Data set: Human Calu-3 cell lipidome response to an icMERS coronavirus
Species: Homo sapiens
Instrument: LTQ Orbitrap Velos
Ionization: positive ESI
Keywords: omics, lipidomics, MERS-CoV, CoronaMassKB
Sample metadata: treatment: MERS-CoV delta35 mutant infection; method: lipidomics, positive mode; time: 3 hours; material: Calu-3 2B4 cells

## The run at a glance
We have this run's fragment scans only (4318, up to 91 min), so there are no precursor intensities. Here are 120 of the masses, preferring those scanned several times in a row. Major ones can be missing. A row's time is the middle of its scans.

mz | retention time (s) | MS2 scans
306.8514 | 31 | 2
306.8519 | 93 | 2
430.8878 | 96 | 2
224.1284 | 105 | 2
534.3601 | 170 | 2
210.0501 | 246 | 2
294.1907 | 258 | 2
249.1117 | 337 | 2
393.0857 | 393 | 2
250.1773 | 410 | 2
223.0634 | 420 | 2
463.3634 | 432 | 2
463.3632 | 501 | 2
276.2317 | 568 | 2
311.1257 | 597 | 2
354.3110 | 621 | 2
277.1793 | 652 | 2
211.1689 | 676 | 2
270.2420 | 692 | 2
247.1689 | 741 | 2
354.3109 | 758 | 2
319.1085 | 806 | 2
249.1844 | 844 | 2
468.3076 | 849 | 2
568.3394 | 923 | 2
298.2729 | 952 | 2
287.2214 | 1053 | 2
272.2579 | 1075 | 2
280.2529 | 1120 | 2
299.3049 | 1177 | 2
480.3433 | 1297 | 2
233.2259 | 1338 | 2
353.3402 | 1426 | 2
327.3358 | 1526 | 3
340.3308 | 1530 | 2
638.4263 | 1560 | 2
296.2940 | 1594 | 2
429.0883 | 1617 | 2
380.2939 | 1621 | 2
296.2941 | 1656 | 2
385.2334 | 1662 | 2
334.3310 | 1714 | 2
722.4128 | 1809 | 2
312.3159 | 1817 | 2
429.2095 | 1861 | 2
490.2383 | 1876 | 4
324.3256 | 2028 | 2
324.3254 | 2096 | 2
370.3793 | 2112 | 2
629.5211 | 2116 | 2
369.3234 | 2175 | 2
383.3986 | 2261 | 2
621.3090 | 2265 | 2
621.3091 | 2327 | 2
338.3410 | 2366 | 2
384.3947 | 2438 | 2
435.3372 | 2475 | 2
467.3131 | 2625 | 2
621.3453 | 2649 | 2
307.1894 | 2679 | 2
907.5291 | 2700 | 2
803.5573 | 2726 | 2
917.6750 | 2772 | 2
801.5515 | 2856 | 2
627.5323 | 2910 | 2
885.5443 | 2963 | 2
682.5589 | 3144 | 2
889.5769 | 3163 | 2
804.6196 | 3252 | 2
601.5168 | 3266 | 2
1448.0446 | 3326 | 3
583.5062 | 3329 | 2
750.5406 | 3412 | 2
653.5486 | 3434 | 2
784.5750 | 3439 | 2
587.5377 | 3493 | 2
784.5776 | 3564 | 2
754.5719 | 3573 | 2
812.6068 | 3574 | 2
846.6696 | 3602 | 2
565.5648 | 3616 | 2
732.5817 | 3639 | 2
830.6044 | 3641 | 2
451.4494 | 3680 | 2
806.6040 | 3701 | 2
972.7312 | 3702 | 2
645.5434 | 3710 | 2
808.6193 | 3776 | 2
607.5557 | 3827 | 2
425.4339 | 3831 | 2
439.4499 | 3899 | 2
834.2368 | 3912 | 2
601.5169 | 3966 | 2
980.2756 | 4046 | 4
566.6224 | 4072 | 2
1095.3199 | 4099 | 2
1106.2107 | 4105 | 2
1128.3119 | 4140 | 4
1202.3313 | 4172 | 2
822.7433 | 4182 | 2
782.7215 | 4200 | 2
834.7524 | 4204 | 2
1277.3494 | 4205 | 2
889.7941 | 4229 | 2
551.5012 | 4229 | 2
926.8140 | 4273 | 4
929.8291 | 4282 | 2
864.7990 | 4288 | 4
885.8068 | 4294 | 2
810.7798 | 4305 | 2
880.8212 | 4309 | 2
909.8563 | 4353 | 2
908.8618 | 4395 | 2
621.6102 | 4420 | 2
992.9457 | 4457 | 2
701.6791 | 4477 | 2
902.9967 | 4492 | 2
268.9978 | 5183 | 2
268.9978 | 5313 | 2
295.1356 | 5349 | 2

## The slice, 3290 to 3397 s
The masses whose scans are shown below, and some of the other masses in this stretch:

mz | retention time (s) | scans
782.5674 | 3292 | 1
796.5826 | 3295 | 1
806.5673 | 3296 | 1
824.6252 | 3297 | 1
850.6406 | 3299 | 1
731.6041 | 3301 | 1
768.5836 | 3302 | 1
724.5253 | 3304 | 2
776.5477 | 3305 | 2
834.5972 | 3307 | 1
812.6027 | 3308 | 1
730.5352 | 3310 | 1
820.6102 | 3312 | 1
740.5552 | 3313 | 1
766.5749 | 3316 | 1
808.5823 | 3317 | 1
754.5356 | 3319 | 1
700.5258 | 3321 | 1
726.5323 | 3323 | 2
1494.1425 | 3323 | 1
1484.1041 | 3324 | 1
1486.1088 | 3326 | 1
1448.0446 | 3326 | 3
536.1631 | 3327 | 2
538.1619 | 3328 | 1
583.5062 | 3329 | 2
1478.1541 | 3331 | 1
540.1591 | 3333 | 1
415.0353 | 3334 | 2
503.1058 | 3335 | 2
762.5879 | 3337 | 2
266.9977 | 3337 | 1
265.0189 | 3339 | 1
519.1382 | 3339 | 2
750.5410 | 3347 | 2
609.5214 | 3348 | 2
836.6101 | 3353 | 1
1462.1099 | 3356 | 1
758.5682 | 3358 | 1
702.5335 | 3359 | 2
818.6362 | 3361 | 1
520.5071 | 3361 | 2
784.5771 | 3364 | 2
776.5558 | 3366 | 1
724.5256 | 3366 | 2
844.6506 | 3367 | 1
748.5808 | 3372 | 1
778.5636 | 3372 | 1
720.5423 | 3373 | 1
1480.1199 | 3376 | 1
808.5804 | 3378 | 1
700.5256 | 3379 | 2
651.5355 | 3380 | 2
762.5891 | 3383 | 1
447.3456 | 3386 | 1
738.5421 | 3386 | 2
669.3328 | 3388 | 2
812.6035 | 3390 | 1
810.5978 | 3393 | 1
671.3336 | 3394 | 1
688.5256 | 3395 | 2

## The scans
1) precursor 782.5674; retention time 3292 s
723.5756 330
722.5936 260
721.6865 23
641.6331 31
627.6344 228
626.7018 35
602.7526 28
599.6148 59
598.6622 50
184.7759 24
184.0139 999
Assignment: Ion formula probably C44H81NO8P+. This scan alone may not settle the call.

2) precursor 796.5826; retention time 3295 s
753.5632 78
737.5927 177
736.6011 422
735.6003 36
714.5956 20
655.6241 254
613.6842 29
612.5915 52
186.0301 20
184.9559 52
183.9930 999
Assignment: Ion formula probably C45H83NO8P+. This scan alone may not settle the call.

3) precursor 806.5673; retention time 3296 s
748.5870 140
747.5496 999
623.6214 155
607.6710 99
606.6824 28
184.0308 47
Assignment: Ion formula probably C46H81NO8P+.

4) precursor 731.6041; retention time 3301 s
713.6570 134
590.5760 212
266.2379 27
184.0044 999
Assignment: Ion formula probably C41H84N2O6P+. This scan alone may not settle the call.

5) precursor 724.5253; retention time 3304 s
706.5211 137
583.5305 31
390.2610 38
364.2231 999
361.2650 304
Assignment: Ion formula probably C41H75NO7P+. Confidence 0.79. Class: Glycerophospholipids.
Assigned peaks: 364.2231 C17H35NO5P+

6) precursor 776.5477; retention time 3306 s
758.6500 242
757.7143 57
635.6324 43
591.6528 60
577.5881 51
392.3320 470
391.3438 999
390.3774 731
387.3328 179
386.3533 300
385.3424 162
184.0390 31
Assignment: Ion formula probably C45H77NO7P+. The selected precursor is its M+2 isotope peak. Confidence 0.55.

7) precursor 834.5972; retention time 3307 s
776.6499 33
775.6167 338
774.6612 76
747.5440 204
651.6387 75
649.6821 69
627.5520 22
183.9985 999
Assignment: Ion formula probably C48H85NO8P+. This scan alone may not settle the call.

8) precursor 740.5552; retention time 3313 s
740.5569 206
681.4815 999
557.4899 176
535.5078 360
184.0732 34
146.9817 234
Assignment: A weak lead: PC O-32:1, C40H80NO7P, [M+Na]+. Confidence 0.55.
Assigned peaks: 146.9817 C2H5NaO4P+ | 535.5078 C35H67O3+ | 681.4815 C37H71NaO7P+ | 740.5569 C40H80NNaO7P+ precursor

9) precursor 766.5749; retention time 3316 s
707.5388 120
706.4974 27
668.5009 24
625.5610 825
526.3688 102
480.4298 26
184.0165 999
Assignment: Ion formula probably C44H81NO7P+. This scan alone may not settle the call.

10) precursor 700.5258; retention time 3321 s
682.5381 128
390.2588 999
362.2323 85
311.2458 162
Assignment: Ion formula probably C39H75NO7P+.

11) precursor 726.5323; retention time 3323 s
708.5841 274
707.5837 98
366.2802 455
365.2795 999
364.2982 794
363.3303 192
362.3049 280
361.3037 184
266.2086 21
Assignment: Ion formula probably C41H75NO7P+. The selected precursor is its M+2 isotope peak. Confidence 0.59.

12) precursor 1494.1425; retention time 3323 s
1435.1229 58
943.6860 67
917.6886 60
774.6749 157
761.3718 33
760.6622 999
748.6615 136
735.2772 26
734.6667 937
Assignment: Ion formula probably C80H164N2NaO16P2+. This ion alone may not settle the call. Much of the strong signal is not assigned to this ion.

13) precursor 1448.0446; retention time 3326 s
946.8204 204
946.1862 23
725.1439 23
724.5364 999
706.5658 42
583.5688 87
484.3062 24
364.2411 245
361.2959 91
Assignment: Ion formula probably C82H149N2O14P2+. This ion alone may not settle the call. Much of the strong signal is not assigned to this ion.

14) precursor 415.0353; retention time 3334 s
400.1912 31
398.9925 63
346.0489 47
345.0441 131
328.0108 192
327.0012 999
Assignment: Reads as inorganic or metal-containing ion. This scan alone may not settle the call. Confidence 0.78.

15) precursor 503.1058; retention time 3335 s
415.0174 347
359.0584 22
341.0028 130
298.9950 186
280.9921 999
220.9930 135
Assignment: Reads as siloxane background ion. This scan alone may not settle the call. Confidence 0.93.

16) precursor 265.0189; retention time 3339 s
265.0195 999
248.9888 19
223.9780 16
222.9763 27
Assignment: Reads as inorganic or metal-containing ion. Confidence 0.80.

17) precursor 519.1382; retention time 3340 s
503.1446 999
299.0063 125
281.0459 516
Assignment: Reads as siloxane background ion. This scan alone may not settle the call. Confidence 0.93.

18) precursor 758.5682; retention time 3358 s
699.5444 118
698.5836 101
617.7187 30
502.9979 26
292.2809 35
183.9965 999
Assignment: Ion formula probably C42H81NO8P+. This scan alone may not settle the call.

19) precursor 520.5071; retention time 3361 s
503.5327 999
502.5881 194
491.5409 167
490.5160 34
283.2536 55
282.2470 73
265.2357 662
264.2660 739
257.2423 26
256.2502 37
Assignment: Ion formula probably C34H66NO2+. This scan alone may not settle the call. Much of the strong signal is not assigned to this ion.

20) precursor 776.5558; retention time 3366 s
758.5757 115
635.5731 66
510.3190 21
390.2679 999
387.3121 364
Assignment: Ion formula probably C45H79NO7P+. Confidence 0.72.
Assigned peaks: 387.3121 C25H41NO2+• | 635.5731 C44H75O2+

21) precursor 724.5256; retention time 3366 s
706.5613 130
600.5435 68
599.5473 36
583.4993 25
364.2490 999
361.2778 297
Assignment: Ion formula probably C41H75NO7P+. Confidence 0.80.
Assigned peaks: 364.2490 C21H34NO4+

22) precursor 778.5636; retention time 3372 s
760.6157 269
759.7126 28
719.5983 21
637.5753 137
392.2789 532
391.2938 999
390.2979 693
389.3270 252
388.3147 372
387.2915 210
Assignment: Ion formula probably C45H79NO7P+. The selected precursor is its M+2 isotope peak.

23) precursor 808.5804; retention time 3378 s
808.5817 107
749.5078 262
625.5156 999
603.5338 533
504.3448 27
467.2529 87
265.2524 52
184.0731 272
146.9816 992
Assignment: A weak lead: PC 36:2, C44H84NO8P, [M+Na]+. This scan alone may not settle the call. Confidence 0.66.
Assigned peaks: 146.9816 C2H5NaO4P+ | 265.2524 C18H33O+ | 467.2529 C23H41NaO6P+ | 603.5338 C39H71O4+ | 749.5078 C41H75NaO8P+ | 808.5817 C44H84NNaO8P+ precursor

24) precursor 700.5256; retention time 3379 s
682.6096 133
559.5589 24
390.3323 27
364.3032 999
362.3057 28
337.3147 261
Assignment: Composition C39H75NO7P+; not identified further. This scan alone may not settle the call.

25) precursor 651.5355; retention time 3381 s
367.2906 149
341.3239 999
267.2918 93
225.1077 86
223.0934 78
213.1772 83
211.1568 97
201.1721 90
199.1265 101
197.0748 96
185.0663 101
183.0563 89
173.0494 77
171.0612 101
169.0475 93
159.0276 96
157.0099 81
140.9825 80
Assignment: Composition C43H71O4+; not identified further. This scan alone may not settle the call. Much of the strong signal is not assigned to this ion.

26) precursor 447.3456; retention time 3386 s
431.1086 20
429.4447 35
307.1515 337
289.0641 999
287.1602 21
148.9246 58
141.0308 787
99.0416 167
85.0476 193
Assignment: Ion formula probably C28H47O4+. This scan alone may not settle the call. Much of the strong signal is not assigned to this ion.

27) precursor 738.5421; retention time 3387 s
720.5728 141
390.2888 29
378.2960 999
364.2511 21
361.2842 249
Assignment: Composition C42H77NO7P+; not identified further. This scan alone may not settle the call.

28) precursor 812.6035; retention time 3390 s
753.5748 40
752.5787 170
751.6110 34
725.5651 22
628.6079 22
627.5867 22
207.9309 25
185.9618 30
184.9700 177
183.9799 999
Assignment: A weak lead: PC 38:4, C46H84NO8P, [M+H]+. The selected precursor is its M+2 isotope peak. Confidence 0.60.

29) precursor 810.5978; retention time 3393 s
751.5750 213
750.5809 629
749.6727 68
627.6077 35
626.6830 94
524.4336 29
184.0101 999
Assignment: Ion formula probably C46H85NO8P+. This scan alone may not settle the call.

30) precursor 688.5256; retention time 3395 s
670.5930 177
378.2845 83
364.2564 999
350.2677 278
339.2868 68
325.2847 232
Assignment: Composition C38H75NO7P+; not identified further. This scan alone may not settle the call. Much of the strong signal is not assigned to this ion.

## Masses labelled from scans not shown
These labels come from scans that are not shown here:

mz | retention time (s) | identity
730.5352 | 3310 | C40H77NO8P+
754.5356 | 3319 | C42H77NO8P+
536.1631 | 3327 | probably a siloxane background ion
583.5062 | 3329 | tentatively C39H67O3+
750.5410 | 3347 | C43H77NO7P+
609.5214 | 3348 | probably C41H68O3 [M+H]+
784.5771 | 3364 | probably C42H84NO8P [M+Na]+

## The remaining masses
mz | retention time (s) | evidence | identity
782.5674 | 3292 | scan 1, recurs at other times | tentatively C44H81NO8P+ (perhaps background, or a peak's tail)
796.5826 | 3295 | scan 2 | tentatively C45H83NO8P+
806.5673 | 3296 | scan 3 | tentatively C46H81NO8P+
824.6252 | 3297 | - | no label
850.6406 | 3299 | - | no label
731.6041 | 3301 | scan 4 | tentatively C41H84N2O6P+
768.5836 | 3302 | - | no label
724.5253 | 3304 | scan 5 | tentatively C41H75NO7P+
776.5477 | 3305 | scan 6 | perhaps an isotope peak of C45H77NO7P+
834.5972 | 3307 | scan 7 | tentatively C48H85NO8P+
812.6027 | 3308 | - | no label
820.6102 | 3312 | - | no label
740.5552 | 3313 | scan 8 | tentatively PC O-32:1, C40H80NO7P [M+Na]+
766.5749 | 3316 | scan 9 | tentatively C44H81NO7P+
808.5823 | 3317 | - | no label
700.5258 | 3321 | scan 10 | tentatively C39H75NO7P+
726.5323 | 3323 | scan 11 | perhaps an isotope peak of C41H75NO7P+
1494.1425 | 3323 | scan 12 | tentatively C80H164N2NaO16P2+ (the spectrum may be mixed)
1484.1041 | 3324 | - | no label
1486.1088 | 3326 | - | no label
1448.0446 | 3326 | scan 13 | tentatively C82H149N2O14P2+ (the spectrum may be mixed)
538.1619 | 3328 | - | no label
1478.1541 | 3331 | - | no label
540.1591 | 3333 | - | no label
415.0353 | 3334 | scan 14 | probably an inorganic or metal-containing ion
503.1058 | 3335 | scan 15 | probably a siloxane background ion
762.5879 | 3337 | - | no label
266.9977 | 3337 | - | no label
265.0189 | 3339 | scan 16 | probably an inorganic or metal-containing ion
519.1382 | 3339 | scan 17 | probably a siloxane background ion
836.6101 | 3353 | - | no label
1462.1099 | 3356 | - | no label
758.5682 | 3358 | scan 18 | tentatively C42H81NO8P+
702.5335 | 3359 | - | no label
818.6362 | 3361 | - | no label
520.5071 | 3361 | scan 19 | tentatively C34H66NO2+ (the spectrum may be mixed)
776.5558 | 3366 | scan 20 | tentatively C45H79NO7P+
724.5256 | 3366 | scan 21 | tentatively C41H75NO7P+
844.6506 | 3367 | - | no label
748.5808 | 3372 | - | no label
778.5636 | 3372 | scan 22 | perhaps an isotope peak of C45H79NO7P+
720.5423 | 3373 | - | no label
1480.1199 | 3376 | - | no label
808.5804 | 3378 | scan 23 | tentatively PC 36:2, C44H84NO8P [M+Na]+
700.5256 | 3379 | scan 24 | probably C39H75NO7P+
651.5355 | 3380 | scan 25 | probably C43H71O4+ (the spectrum may be mixed)
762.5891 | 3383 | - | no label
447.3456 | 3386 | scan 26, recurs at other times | tentatively C28H47O4+ (the spectrum may be mixed) (perhaps background, or a peak's tail)
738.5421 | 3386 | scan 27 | probably C42H77NO7P+
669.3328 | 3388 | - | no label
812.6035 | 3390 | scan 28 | perhaps an isotope peak of C46H85NO8P+
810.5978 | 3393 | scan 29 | tentatively C46H85NO8P+
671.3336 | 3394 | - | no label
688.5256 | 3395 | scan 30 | probably C38H75NO7P+ (the spectrum may be mixed)